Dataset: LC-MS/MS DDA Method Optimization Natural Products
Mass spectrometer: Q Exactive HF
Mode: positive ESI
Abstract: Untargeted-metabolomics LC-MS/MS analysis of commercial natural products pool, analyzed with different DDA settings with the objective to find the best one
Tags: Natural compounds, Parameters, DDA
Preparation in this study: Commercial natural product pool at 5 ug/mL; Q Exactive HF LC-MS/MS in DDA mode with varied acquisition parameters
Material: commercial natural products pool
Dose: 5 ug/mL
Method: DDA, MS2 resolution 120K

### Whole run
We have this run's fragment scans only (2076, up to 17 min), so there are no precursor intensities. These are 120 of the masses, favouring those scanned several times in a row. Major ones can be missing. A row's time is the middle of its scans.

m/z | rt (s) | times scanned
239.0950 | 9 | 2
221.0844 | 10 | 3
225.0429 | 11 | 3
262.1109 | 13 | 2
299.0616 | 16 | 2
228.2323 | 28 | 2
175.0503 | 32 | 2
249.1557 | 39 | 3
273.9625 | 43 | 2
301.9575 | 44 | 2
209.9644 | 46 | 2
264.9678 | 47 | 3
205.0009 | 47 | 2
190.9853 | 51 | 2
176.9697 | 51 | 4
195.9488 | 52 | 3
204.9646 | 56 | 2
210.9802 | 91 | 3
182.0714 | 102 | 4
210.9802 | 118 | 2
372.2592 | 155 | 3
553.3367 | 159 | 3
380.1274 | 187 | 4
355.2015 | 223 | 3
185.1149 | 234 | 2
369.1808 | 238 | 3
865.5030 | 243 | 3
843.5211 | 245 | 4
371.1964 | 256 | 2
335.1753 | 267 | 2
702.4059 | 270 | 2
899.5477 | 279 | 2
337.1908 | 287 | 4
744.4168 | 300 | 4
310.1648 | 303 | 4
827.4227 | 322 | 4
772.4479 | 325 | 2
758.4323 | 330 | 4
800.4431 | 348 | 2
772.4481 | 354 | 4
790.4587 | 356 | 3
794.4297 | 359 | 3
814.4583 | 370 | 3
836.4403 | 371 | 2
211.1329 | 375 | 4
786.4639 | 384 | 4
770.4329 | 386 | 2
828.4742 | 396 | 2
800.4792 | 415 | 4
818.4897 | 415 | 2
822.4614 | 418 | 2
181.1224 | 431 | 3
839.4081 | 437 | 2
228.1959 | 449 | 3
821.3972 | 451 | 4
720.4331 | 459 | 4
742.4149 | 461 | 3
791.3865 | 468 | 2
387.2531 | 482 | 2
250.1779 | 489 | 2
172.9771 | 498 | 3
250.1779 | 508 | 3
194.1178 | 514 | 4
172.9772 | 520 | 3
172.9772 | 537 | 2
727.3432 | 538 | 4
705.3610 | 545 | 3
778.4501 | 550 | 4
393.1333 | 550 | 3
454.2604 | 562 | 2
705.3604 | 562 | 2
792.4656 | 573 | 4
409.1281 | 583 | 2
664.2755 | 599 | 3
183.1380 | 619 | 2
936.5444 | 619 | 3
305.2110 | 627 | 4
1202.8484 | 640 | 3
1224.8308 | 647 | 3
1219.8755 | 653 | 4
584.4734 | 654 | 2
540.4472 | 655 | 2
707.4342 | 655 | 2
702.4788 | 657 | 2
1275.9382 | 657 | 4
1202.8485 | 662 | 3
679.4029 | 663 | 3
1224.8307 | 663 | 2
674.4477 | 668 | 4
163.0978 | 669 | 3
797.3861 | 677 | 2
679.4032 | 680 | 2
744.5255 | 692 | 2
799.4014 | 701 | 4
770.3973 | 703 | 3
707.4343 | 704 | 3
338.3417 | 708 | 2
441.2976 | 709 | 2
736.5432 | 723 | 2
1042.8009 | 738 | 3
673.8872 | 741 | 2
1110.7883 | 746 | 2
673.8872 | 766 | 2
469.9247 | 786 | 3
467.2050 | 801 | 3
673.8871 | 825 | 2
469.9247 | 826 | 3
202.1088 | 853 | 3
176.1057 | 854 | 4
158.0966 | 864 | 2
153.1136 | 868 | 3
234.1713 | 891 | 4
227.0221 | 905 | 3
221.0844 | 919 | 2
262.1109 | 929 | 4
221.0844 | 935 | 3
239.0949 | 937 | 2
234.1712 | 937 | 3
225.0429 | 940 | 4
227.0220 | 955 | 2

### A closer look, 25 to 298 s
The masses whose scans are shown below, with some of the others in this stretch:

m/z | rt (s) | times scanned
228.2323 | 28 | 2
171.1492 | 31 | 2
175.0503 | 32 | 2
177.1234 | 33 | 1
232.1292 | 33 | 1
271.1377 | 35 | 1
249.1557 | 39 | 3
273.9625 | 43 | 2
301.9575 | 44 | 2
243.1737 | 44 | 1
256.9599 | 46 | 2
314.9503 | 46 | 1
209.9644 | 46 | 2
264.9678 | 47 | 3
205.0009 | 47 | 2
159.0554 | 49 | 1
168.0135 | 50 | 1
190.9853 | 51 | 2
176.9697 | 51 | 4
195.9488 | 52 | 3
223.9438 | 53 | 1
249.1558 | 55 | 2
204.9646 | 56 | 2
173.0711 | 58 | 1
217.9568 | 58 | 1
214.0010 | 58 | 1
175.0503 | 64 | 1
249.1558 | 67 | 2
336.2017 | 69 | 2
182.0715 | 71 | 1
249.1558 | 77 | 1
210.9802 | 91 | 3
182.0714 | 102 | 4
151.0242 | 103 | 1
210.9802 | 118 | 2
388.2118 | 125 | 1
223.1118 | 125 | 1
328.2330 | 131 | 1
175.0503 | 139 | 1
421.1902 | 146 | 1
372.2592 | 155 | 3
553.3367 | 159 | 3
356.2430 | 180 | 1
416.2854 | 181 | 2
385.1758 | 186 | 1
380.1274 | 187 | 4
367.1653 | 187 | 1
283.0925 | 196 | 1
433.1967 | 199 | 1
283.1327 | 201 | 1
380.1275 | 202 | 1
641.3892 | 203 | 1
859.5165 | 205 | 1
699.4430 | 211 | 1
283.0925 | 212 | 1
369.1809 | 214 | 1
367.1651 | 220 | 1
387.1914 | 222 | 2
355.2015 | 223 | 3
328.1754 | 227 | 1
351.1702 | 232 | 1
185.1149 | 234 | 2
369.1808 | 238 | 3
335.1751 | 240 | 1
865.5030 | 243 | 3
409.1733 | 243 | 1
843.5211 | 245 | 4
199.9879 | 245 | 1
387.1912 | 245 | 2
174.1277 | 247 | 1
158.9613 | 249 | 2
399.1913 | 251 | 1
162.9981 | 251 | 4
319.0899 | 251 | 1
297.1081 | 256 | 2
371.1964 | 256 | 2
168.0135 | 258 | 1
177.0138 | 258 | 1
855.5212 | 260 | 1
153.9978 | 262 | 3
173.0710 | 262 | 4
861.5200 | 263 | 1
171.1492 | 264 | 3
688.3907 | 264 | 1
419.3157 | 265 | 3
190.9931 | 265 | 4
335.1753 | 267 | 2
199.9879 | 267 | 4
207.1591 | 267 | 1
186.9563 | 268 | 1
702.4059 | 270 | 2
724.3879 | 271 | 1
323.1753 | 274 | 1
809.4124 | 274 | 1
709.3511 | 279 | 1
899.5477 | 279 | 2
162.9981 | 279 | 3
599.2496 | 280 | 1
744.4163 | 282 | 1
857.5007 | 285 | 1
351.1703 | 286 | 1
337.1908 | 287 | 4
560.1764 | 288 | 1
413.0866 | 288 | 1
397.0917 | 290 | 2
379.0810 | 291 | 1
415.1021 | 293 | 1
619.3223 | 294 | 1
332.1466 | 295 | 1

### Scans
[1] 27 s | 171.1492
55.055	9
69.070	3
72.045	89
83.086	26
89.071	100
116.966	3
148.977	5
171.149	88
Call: Ion C9H19N2O+, likely [M+H]+ of C9H18N2O; structure open.
Fragment ions: 55.055 C4H7+; 72.045 C3H6NO+; 83.086 C6H11+; 89.071 C3H9N2O+; 171.149 C9H19N2O+ (precursor)
Possible structures for C9H18N2O [M+H]+ (probability): 3-Cyclohexyl-1,1-dimethylurea, CN(C)C(=O)NC1CCCCC1, p=0.14; something else, p=0.86

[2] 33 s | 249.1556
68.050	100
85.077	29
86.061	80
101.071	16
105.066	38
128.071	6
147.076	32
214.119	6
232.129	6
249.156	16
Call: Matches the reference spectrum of Negamycin. Formula C9H20N4O4, ion [M+H]+, structure C(C(=O)O)N(C)NC(=O)CC(N)CC(O)CN. Regioisomers cannot be ruled out by MS2. Compound class: Organic acids and derivatives / Carboxylic acids and derivatives.
Fragment ions: 68.050 C4H6N+; 85.077 C4H9N2+; 86.061 C4H8NO+; 101.071 C4H9N2O+; 105.066 C3H9N2O2+; 128.071 C6H10NO2+; 147.076 C5H11N2O3+ (*CC(=O)NN(C)CC(=O)O); 214.119 C9H16N3O3+; 232.129 C9H18N3O4+; 249.156 C9H21N4O4+ (precursor)

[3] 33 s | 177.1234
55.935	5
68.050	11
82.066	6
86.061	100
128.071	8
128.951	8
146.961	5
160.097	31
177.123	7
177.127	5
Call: Composition C7H17N2O3+; not identified further. Class: Carboxylic acids and derivatives.
Fragment ions: 68.050 C4H6N+; 82.066 C5H8N+; 86.061 C4H8NO+; 128.071 C6H10NO2+; 160.097 C7H14NO3+; 177.123 C7H17N2O3+ (precursor)

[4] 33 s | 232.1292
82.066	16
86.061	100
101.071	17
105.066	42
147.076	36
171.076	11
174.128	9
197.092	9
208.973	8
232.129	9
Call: Ion C9H18N3O4+, likely [M+H]+ of C9H17N3O4; structure open. Class: Carboxylic acids and derivatives.
Fragment ions: 82.066 C5H8N+; 86.061 C4H8NO+; 101.071 C4H9N2O+; 105.066 C3H9N2O2+; 147.076 C5H11N2O3+; 171.076 C7H11N2O3+; 197.092 C9H13N2O3+; 232.129 C9H18N3O4+ (precursor)

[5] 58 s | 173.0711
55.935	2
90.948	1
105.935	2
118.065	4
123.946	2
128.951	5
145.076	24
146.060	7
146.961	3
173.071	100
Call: Composition C10H9N2O+; not identified further. Possibly formed in the source.
Fragment ions: 118.065 C8H8N+; 145.076 C9H9N2+; 146.060 C9H8NO+; 173.071 C10H9N2O+ (precursor)

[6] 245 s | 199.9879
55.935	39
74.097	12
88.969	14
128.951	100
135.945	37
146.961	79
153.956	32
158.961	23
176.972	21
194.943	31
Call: Reads as inorganic or metal-containing ion.

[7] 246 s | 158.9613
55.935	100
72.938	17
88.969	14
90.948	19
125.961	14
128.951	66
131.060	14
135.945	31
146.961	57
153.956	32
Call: Reads as salt cluster ion.

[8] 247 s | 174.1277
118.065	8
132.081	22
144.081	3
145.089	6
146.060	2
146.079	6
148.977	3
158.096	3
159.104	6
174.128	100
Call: Likely 2,2,4-Trimethyl-1,2-dihydroquinoline, CC1=CC(C)(C)Nc2ccccc21 (C12H15N, [M+H]+). Class: Quinolines and derivatives.
Fragment ions: 118.065 C8H8N+; 132.081 C9H10N+; 144.081 C10H10N+; 145.089 C10H11N+•; 158.096 C11H12N+; 159.104 C11H13N+•; 174.128 C12H16N+ (precursor)
Possible structures for C12H15N [M+H]+ (probability): 2,2,4-Trimethyl-1,2-dihydroquinoline, CC1=CC(C)(C)Nc2ccccc21, p=0.87; something else, p=0.13

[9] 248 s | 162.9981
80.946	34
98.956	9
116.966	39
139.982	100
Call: Reads as inorganic or metal-containing ion.

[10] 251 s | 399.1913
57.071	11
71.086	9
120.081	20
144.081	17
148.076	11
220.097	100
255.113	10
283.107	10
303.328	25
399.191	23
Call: Ion C22H27N2O5+, likely [M+H]+ of C22H26N2O5; structure open.
Fragment ions: 57.071 C4H9+; 71.086 C5H11+; 120.081 C8H10N+; 144.081 C10H10N+; 148.076 C9H10NO+; 220.097 C12H14NO3+; 255.113 C15H15N2O2+; 283.107 C16H15N2O3+; 399.191 C22H27N2O5+ (precursor)
Possible structures for C22H26N2O5 [M+H]+ (probability): COc1ccccc1CC(CC1c2c(cc3c(c2OC)OCO3)CCN1C)=NO, p=0.07; COc1cccc(CC(CC2c3c(cc4c(c3OC)OCO4)CCN2C)=NO)c1, p=0.04; COc1cccc(C=C(CC2c3c(cc4c(c3OC)OCO4)CCN2C)NO)c1, p=0.03; COc1ccc(C=C(CC2c3c(cc4c(c3OC)OCO4)CCN2C)NO)cc1, p=0.03; something else, p=0.83

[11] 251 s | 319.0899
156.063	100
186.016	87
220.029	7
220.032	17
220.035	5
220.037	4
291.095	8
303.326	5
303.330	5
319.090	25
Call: Likely COC(=O)C(NC(=O)c1cccc(NC=O)c1O)C(C)O (C13H16N2O6, [M+Na]+). Class: Benzene and substituted derivatives. This ion alone may not settle the call.
Fragment ions: 156.063 C5H11NNaO3+; 186.016 C8H5NNaO3+; 291.095 C12H16N2NaO5+; 319.090 C13H16N2NaO6+ (precursor)

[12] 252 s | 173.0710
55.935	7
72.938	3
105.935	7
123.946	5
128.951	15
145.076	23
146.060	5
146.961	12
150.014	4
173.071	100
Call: Ion formula probably C10H9N2O+. The call may need more than this one scan.

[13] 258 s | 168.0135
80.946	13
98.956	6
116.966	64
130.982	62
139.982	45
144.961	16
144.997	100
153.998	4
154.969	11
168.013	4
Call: Reads as inorganic or metal-containing ion.

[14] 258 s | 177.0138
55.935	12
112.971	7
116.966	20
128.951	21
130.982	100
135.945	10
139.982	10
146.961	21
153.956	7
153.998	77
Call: Reads as inorganic or metal-containing ion.

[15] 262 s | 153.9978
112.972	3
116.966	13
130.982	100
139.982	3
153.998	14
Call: Reads as inorganic or metal-containing ion.

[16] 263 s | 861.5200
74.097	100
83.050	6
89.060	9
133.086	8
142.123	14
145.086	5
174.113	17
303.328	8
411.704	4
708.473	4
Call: Low-mass fragments fit 174.113 C8H16NO3+, 142.123 C8H16NO+, 133.086 C6H13O3+, 89.060 C4H9O2+, 83.050 C5H7O+. No formula scored well. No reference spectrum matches.

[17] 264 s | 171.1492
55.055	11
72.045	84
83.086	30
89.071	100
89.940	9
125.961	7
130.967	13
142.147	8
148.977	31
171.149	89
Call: Ion C9H19N2O+, likely [M+H]+ of C9H18N2O; structure open.
Fragment ions: 55.055 C4H7+; 72.045 C3H6NO+; 83.086 C6H11+; 89.071 C3H9N2O+; 171.149 C9H19N2O+ (precursor)
Possible structures for C9H18N2O [M+H]+ (probability): 3-Cyclohexyl-1,1-dimethylurea, CN(C)C(=O)NC1CCCCC1, p=0.49; something else, p=0.51

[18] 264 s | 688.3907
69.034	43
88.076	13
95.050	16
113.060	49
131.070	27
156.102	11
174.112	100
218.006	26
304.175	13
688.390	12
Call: Ion C34H58NO13+, likely [M+H]+ of C34H57NO13; structure open. Class: Organooxygen compounds.
Fragment ions: 69.034 C4H5O+; 88.076 C4H10NO+; 95.050 C6H7O+; 113.060 C6H9O2+; 131.070 C6H11O3+; 156.102 C8H14NO2+; 174.112 C8H16NO3+; 218.006 C7H6O8+•; 304.175 C14H26NO6+; 688.390 C34H58NO13+ (precursor)

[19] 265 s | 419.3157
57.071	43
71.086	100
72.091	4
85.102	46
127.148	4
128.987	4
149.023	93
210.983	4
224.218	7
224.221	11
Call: Ion C26H43O4+, likely [M+H]+ of C26H42O4; structure open. Class: Benzene and substituted derivatives.
Fragment ions: 57.071 C4H9+; 71.086 C5H11+; 85.102 C6H13+; 127.148 C9H19+; 149.023 C8H5O3+

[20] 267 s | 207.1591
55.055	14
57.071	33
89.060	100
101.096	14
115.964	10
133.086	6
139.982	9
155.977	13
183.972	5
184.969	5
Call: Likely Triethylene glycol monobutyl ether, CCCCOCCOCCOCCO (C10H22O4, [M+H]+). Class: Organooxygen compounds.
Fragment ions: 55.055 C4H7+; 57.071 C4H9+ (*CCCC); 89.060 C4H9O2+ (*CCOCCO); 101.096 C6H13O+ (*CCOCCCC); 133.086 C6H13O3+ (*CCOCCOCCO)
Possible structures for C10H22O4 [M+H]+ (probability): Triethylene glycol monobutyl ether, CCCCOCCOCCOCCO, p=0.87; something else, p=0.13

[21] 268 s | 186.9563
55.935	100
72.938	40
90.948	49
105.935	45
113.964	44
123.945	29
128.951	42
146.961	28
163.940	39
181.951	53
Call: Reads as inorganic or metal-containing ion.

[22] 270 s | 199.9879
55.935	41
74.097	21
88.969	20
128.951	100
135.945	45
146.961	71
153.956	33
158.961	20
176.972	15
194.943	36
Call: Reads as inorganic or metal-containing ion.

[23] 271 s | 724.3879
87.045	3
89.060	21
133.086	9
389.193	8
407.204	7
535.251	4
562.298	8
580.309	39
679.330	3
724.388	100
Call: Ion C35H59NNaO13+, likely [M+Na]+ of C35H59NO13; structure open. Class: Organooxygen compounds.
Fragment ions: 87.045 C4H7O2+; 89.060 C4H9O2+; 133.086 C6H13O3+; 389.193 C20H30NaO6+; 407.204 C20H32NaO7+; 535.251 C26H40NaO10+; 562.298 C28H45NNaO9+; 580.309 C28H47NNaO10+; 679.330 C33H52NaO13+; 724.388 C35H59NNaO13+ (precursor)
Possible structures for C35H59NO13 [M+Na]+ (probability): Turimycin, COC1C(O)CC(=O)OC(C)CC=CC=CC(O)C(C)CC(CC=O)C1OC1OC(C)C(OC2CC(C)(O)C(O)C(C)O2)C(N(C)C)C1O, p=0.49; COC1C(O)CC(=O)OC(C)CC=CC=CC(O)C(C)CC(C(C)=O)C1OC1OC(C)C(OC2CC(C)(O)C(O)C(C)O2)C(N(C)C)C1O, p=0.04; something else, p=0.47

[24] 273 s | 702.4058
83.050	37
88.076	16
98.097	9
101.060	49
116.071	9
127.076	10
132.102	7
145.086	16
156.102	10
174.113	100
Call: Comes out with scan 23, and together they fit one molecule, C35H59NO13, as [M+Na]+ there and [M+H]+ here. Likely Turimycin, COC1C(O)CC(=O)OC(C)CC=CC=CC(O)C(C)CC(CC=O)C1OC1OC(C)C(OC2CC(C)(O)C(O)C(C)O2)C(N(C)C)C1O (C35H59NO13, [M+H]+). Class: Organooxygen compounds.
Fragment ions: 83.050 C5H7O+; 88.076 C4H10NO+; 98.097 C6H12N+; 101.060 C5H9O2+; 116.071 C5H10NO2+; 127.076 C7H11O2+; 132.102 C6H14NO2+; 145.086 C7H13O3+ (*C1CC(C)(O)C(O)C(C)O1); 156.102 C8H14NO2+; 174.113 C8H16NO3+
Possible structures for C35H59NO13 [M+H]+ (probability): Turimycin, COC1C(O)CC(=O)OC(C)CC=CC=CC(O)C(C)CC(CC=O)C1OC1OC(C)C(OC2CC(C)(O)C(O)C(C)O2)C(N(C)C)C1O, p=0.78; something else, p=0.22

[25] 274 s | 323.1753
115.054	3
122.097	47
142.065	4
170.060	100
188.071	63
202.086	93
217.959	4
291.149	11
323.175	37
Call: Ion C20H23N2O2+, likely [M+H]+ of C20H22N2O2; structure open.
Fragment ions: 122.097 C8H12N+; 170.060 C11H8NO+; 188.071 C11H10NO2+; 202.086 C12H12NO2+; 291.149 C19H19N2O+; 323.175 C20H23N2O2+ (precursor)
Possible structures for C20H22N2O2 [M+H]+ (probability): Akuammicine, CC=C1CN2CCC34C(=C(C(=O)OC)C1CC23)Nc1ccccc14, p=0.38; something else, p=0.62

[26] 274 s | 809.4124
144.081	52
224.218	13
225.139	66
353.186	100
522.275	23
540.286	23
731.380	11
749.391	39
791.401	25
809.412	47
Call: Ion C46H57N4O9+, likely [M+H]+ of C46H56N4O9; structure open.
Fragment ions: 144.081 C10H10N+; 225.139 C15H17N2+; 353.186 C21H25N2O3+; 522.275 C33H36N3O3+; 540.286 C33H38N3O4+; 731.380 C44H51N4O6+; 749.391 C44H53N4O7+; 791.401 C46H55N4O8+; 809.412 C46H57N4O9+ (precursor)
Possible structures for C46H56N4O9 [M+H]+ (probability): Leurosine, CCC12CN3CCc4c([nH]c5ccccc45)C(C(=O)OC)(c4cc5c(cc4OC)N(C)C4C(O)(C(=O)OC)C(OC(C)=O)C6(CC)C=CCN7CCC54C76)CC(C3)C1O2, p=0.19; C=CC1(O)CC2CN(CCc3c([nH]c4ccccc34)C(C(=O)OC)(c3cc4c(cc3OC)N(C)C3C(O)(C(=O)OC)C(OC(C)=O)C5(CC)C=CCN6CCC43C65)C2)C1, p=0.05; CCC1(O)CC2CC(C(=O)OC)(c3cc4c(cc3OC)N(C)C3C(O)(C(=O)OC)C(OC(C)=O)C5(CC)C=CCN6CCC43C65)n3c4c(c5ccccc53)CCN(C1)C42, p=0.04; Catharanthamine, CCC12CC3CN(CCc4c([nH]c5ccccc45)C(C(=O)OC)(c4cc5c(cc4OC)N(C)C4C(O)(C(=O)OC)C(OC(C)=O)C6(CC)C=CCN7CCC54C76)C3O1)C2, p=0.03; something else, p=0.69

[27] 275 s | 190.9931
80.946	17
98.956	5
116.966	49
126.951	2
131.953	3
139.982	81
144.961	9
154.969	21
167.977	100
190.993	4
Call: Reads as inorganic or metal-containing ion.

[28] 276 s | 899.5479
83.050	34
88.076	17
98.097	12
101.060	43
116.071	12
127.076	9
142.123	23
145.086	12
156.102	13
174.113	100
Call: Ion C46H79N2O15+, likely [M+H]+ of C46H78N2O15; structure open. Class: Organooxygen compounds.
Fragment ions: 83.050 C5H7O+; 88.076 C4H10NO+; 98.097 C6H12N+; 101.060 C5H9O2+; 116.071 C5H10NO2+; 127.076 C7H11O2+; 142.123 C8H16NO+; 145.086 C7H13O3+; 156.102 C8H14NO2+; 174.113 C8H16NO3+
Possible structures for C46H78N2O15 [M+H]+ (probability): Spiramycin III, CCC(=O)OC1CC(=O)OC(C)CC=CC=CC(OC2CCC(N(C)C)C(C)O2)C(C)CC(CC=O)C(OC2OC(C)C(OC3CC(C)(O)C(O)C(C)O3)C(N(C)C)C2O)C1OC, p=0.48; CCC(=O)OC1CC(=O)OC(C)CC=CC=CC(OC2CCC(N(C)C)C(C)O2)C(C)CC(OC=O)C(OC2OC(C)C(OC3CC(C)(O)C(O)C(C)O3)C(N(C)C)C2O)C1CC, p=0.03; CCC(=O)OC1C(OC2C(CC=O)CC(C)C(OC3CCC(N(C)C)C(C)O3)C=CC=CCC(C)OC(=O)CC(O)C2OC)OC(C)C(OC2CC(C)(O)C(O)C(C)O2)C1N(C)C, p=0.03; COC1C(OC(C)=O)CC(=O)OC(C)CC=CC=CC(OC2CCC(N(C)C)C(C)O2)C(C)CC(CC=O)C1OC1OC(C)C(OC2CC(C)(OC)C(O)C(C)O2)C(N(C)C)C1O (in silico), p=0.03; something else, p=0.43

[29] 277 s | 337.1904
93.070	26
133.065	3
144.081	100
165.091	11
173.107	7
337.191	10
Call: Level 2: Catharanthine | C21H24N2O2 | [M+H]+ | CCC1=CC2CN3CCc4c([nH]c5ccccc45)C(C(=O)OC)(C2)C13. Compound class: Alkaloids and derivatives > Ibogan-type alkaloids.
Fragment ions: 93.070 C7H9+; 133.065 C9H9O+; 144.081 C10H10N+; 165.091 C10H13O2+; 173.107 C11H13N2+; 337.191 C21H25N2O2+ (precursor)

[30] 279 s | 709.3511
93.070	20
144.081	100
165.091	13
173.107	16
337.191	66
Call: Low-mass fragments fit 173.107 C11H13N2+, 144.081 C10H10N+, 93.070 C7H9+. No formula scored well. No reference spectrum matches.

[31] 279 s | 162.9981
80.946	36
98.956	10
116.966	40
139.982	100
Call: Reads as inorganic or metal-containing ion.

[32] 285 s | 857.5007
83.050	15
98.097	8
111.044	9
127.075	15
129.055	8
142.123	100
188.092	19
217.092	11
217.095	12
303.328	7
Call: Ion formula probably C43H73N2O15+. Class: Organooxygen compounds.
Fragment ions: 83.050 C5H7O+; 98.097 C6H12N+; 111.044 C6H7O2+; 127.075 C7H11O2+; 129.055 C6H9O3+; 142.123 C8H16NO+; 188.092 C8H14NO4+

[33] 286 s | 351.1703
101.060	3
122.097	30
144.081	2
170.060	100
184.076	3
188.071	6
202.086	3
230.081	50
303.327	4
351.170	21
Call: Composition C21H23N2O3+; not identified further. Class: Indoles and derivatives.
Fragment ions: 122.097 C8H12N+; 170.060 C11H8NO+; 188.071 C11H10NO2+; 230.081 C13H12NO3+; 351.170 C21H23N2O3+ (precursor)

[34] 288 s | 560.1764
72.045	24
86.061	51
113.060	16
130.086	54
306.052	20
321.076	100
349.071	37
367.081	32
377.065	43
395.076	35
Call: [M+H]+ of C27H29NO12; a weak lead is COc1cccc2c1C(=O)c1c(O)c3c(c(O)c1C2=O)CC(O)(C(=O)C(O)O)CC3OC1CC(N)C(O)C(C)O1 or something close to it. Class: Anthracyclines.
Fragment ions: 72.045 C3H6NO+; 86.061 C4H8NO+; 113.060 C6H9O2+; 130.086 C6H12NO2+; 306.052 C18H10O5+•; 321.076 C19H13O5+; 349.071 C20H13O6+; 367.081 C20H15O7+; 395.076 C21H15O8+
Possible structures for C27H29NO12 [M+H]+ (probability): COc1cccc2c1C(=O)c1c(O)c3c(c(O)c1C2=O)CC(O)(C(=O)C(O)O)CC3OC1CC(N)C(O)C(C)O1, p=0.23; COc1cccc2c1C(=O)c1c(O)c3c(c(O)c1C2=O)CC(O)(C(=O)CO)CC3(O)OC1CC(N)C(O)C(C)O1, p=0.04; something else, p=0.73

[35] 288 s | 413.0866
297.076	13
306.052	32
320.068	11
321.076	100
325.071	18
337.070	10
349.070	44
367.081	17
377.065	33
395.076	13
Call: Composition C21H17O9+; not identified further. Class: Naphthacenes.
Fragment ions: 297.076 C17H13O5+; 306.052 C18H10O5+•; 320.068 C19H12O5+•; 321.076 C19H13O5+; 325.071 C18H13O6+; 337.070 C19H13O6+; 349.070 C20H13O6+; 367.081 C20H15O7+; 377.065 C21H13O7+; 395.076 C21H15O8+

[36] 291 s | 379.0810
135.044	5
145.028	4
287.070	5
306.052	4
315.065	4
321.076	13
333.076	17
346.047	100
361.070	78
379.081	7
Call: Composition C21H15O7+; not identified further.
Fragment ions: 135.044 C8H7O2+; 145.028 C9H5O2+; 287.070 C19H11O3+; 315.065 C20H11O4+; 321.076 C19H13O5+; 333.076 C20H13O5+; 361.070 C21H13O6+; 379.081 C21H15O7+ (precursor)

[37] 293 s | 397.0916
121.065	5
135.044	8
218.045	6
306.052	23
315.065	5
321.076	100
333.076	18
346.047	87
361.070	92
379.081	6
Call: Composition C21H17O8+; not identified further. Class: Naphthacenes.
Fragment ions: 121.065 C8H9O+; 135.044 C8H7O2+; 306.052 C18H10O5+•; 315.065 C20H11O4+; 321.076 C19H13O5+; 333.076 C20H13O5+; 361.070 C21H13O6+; 379.081 C21H15O7+
Possible structures (probability): Adriamycinone, COc1cccc2c1C(=O)c1c(O)c3c(c(O)c1C2=O)CC(O)(C(=O)CO)CC3O as [M+H-H2O]+, p=0.24; COc1cccc2c1C(=O)c1c(O)c3c(c(O)c1C2=O)C=C(C(=O)CO)CC3O as [M+H]+, p=0.20; COc1cccc2c1C(=O)c1c(cc3c(c1O)C(O)=CC(O)(C(=O)CO)C3)C2=O as [M+H]+, p=0.05; COc1cccc2c1C(=O)c1c(O)c3c(c(O)c1C2=O)CC1(CC3O)OCC1=O as [M+H]+, p=0.04; COc1cccc2c1C(=O)c1c(O)c3c(c(O)c1C2=O)CC(O)(C(=O)CO)C=C3 as [M+H]+ (in silico), p=0.03; something else, p=0.44

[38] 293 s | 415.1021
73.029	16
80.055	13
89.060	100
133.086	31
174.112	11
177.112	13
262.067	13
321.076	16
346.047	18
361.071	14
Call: Ion formula probably C21H19O9+.
Fragment ions: 73.029 C3H5O2+; 89.060 C4H9O2+; 321.076 C19H13O5+; 361.071 C21H13O6+
Possible structures for C21H18O9 [M+H]+ (probability): Adriamycinone, COc1cccc2c1C(=O)c1c(O)c3c(c(O)c1C2=O)CC(O)(C(=O)CO)CC3O, p=0.34; COC(=O)C1(O)Cc2c(O)c3c(c(O)c2C(O)C1)C(=O)c1c(OC)cccc1C3=O, p=0.03; something else, p=0.63

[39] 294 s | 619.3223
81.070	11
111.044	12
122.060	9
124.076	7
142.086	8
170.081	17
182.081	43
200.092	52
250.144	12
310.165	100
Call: Composition C32H47N2O10+; not identified further. Class: Carboxylic acids and derivatives.
Fragment ions: 81.070 C6H9+; 111.044 C6H7O2+; 122.060 C7H8NO+; 124.076 C7H10NO+; 142.086 C7H12NO2+; 170.081 C8H12NO3+; 182.081 C9H12NO3+; 200.092 C9H14NO4+; 250.144 C14H20NO3+; 310.165 C16H24NO5+

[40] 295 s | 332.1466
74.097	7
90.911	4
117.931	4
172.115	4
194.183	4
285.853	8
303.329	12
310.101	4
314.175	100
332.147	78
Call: Composition C16H23NNaO5+; not identified further. This ion alone may not settle the call. Much of the strong signal is not assigned to this ion.

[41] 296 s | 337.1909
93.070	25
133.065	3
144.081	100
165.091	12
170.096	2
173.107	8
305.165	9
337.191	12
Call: [M+H]+, C21H24N2O2, C1C2C=C(CC)C3N(CCc4c([nH]c5ccccc45)C13C(=O)OC)C2, Catharanthine [level 2]. (Alkaloids and derivatives / Ibogan-type alkaloids).
Fragment ions: 93.070 C7H9+; 133.065 C9H9O+; 144.081 C10H10N+; 165.091 C10H13O2+; 173.107 C11H13N2+; 305.165 C20H21N2O+; 337.191 C21H25N2O2+ (precursor)

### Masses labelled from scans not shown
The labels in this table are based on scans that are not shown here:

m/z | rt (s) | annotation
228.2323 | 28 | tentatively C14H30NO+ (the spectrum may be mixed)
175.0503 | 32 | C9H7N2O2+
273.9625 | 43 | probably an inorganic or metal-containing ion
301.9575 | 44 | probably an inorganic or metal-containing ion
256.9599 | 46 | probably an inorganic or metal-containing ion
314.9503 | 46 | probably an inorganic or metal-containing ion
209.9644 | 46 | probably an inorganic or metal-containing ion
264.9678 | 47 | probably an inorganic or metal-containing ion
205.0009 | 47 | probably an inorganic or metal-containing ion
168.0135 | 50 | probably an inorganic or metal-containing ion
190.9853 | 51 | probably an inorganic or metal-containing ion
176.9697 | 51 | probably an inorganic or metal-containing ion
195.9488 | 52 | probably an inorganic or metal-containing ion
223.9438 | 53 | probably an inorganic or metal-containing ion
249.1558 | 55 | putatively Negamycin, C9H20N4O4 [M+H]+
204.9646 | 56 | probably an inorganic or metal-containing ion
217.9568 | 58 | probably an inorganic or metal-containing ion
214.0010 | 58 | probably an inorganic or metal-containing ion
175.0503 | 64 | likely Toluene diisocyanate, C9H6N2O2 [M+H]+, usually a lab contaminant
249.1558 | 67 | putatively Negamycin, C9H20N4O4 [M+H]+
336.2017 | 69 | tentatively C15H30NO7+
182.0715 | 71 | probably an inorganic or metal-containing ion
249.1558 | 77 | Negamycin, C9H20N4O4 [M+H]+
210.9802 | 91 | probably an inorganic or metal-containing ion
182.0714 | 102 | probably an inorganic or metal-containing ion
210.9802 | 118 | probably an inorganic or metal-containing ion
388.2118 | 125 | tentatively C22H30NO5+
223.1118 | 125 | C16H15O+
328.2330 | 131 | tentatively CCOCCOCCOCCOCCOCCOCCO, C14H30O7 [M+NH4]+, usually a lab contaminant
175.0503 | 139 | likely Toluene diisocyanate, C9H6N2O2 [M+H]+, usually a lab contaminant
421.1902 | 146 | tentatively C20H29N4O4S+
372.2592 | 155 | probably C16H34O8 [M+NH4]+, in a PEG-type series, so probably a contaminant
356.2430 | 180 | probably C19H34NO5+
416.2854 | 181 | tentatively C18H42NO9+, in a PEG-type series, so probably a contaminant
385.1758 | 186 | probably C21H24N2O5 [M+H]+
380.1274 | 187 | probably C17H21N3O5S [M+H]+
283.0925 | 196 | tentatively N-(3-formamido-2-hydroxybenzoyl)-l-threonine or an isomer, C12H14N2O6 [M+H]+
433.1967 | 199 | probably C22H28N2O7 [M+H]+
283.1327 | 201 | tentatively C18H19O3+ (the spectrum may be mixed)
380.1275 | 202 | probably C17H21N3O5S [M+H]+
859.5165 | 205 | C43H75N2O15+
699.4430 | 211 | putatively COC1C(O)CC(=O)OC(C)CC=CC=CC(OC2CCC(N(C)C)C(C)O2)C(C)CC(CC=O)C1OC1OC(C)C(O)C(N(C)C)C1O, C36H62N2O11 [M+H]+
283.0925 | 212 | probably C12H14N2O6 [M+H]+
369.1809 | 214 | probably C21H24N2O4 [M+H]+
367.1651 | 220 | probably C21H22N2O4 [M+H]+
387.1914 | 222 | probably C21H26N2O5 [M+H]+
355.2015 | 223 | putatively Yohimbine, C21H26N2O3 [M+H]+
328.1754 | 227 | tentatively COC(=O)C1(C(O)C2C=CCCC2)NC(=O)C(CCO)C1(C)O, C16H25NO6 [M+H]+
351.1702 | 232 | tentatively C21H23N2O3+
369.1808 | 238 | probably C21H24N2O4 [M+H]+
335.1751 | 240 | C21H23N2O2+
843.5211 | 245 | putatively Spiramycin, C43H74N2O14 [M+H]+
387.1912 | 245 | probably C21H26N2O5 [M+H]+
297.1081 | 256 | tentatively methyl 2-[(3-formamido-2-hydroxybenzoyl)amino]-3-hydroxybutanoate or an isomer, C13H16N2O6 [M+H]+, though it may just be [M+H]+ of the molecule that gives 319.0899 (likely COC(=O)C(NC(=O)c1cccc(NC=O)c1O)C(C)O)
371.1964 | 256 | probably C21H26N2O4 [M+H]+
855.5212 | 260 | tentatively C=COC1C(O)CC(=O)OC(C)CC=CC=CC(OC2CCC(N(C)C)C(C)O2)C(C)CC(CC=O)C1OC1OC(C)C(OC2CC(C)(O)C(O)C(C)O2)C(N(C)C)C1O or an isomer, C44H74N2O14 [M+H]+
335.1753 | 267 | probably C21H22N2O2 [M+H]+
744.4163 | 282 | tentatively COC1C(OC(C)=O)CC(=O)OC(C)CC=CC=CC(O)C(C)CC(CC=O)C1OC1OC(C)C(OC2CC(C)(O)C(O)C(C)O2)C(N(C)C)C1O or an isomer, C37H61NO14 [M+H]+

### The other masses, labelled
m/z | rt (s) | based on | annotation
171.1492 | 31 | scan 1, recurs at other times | probably C9H18N2O [M+H]+ (perhaps background, or a peak's tail)
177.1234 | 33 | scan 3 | C7H17N2O3+
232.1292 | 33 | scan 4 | probably C9H17N3O4 [M+H]+
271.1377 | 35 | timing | probably [M+Na]+ of the molecule that gives 249.1557 (putatively Negamycin)
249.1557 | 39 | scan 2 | putatively Negamycin, C9H20N4O4 [M+H]+
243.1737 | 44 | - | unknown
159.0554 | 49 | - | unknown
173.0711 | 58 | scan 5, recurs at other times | probably C10H9N2O+ (perhaps background, or a peak's tail)
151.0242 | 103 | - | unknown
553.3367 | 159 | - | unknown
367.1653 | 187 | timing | probably [M+H-H2O]+ of the molecule that gives 385.1758 (C21H24N2O5)
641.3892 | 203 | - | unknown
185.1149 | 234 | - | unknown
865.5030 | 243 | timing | probably [M+Na]+ of the molecule that gives 843.5211 (putatively Spiramycin)
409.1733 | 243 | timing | probably [M+Na]+ of the molecule that gives 387.1912 (C21H26N2O5)
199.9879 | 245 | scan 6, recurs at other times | probably an inorganic or metal-containing ion (perhaps background, or a peak's tail)
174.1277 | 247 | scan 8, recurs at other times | likely 2,2,4-Trimethyl-1,2-dihydroquinoline, C12H15N [M+H]+, usually a lab contaminant (perhaps background, or a peak's tail)
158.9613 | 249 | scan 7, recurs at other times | probably a salt cluster ion (perhaps background, or a peak's tail)
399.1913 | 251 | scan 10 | probably C22H26N2O5 [M+H]+
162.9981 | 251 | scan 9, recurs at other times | probably an inorganic or metal-containing ion (perhaps background, or a peak's tail)
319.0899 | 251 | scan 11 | likely COC(=O)C(NC(=O)c1cccc(NC=O)c1O)C(C)O, C13H16N2O6 [M+Na]+
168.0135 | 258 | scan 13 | probably an inorganic or metal-containing ion
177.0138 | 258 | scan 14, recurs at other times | probably an inorganic or metal-containing ion (perhaps background, or a peak's tail)
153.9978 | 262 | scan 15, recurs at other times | probably an inorganic or metal-containing ion (perhaps background, or a peak's tail)
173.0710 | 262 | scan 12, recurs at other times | tentatively C10H9N2O+ (perhaps background, or a peak's tail)
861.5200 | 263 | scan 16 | unknown
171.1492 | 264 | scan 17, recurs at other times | probably C9H18N2O [M+H]+ (perhaps background, or a peak's tail)
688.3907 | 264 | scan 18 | probably C34H57NO13 [M+H]+
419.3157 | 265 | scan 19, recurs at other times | probably C26H42O4 [M+H]+ (perhaps background, or a peak's tail)
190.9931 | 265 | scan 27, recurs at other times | probably an inorganic or metal-containing ion (perhaps background, or a peak's tail)
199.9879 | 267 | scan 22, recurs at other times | probably an inorganic or metal-containing ion (perhaps background, or a peak's tail)
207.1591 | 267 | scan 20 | likely Triethylene glycol monobutyl ether, C10H22O4 [M+H]+, usually a lab contaminant
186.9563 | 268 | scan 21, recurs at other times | probably an inorganic or metal-containing ion (perhaps background, or a peak's tail)
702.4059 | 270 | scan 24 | likely Turimycin, C35H59NO13 [M+H]+
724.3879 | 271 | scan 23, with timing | probably [M+Na]+ of the molecule that gives 702.4059 (likely Turimycin)
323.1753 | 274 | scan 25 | probably C20H22N2O2 [M+H]+
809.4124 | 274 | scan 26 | probably C46H56N4O9 [M+H]+
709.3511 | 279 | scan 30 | unknown
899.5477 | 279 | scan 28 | probably C46H78N2O15 [M+H]+
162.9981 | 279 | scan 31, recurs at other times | probably an inorganic or metal-containing ion (perhaps background, or a peak's tail)
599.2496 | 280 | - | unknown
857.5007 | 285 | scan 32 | tentatively C43H73N2O15+
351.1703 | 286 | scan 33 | C21H23N2O3+
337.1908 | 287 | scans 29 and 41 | putatively Catharanthine, C21H24N2O2 [M+H]+
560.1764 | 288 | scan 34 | tentatively COc1cccc2c1C(=O)c1c(O)c3c(c(O)c1C2=O)CC(O)(C(=O)C(O)O)CC3OC1CC(N)C(O)C(C)O1 or an isomer, C27H29NO12 [M+H]+
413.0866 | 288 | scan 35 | C21H17O9+
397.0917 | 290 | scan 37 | C21H17O8+
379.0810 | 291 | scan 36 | C21H15O7+
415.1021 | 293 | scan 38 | tentatively C21H19O9+
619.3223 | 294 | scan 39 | C32H47N2O10+
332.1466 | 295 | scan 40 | probably C16H23NNaO5+ (the spectrum may be mixed)

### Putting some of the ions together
- At 39 s, 2 masses probably come from one molecule, putatively Negamycin (C9H20N4O4): 249.1557 [M+H]+ and 271.1377 [M+Na]+.
- At 186 s, 2 masses probably come from one molecule, C21H24N2O5: 385.1758 [M+H]+ and 367.1653 [M+H-H2O]+.
- At 245 s, 2 masses probably come from one molecule, putatively Spiramycin (C43H74N2O14): 843.5211 [M+H]+ and 865.5030 [M+Na]+.
- At 245 s, 2 masses probably come from one molecule, C21H26N2O5: 387.1912 [M+H]+ and 409.1733 [M+Na]+.
- At 270 s, 2 masses probably come from one molecule, likely Turimycin (C35H59NO13): 702.4059 [M+H]+ and 724.3879 [M+Na]+.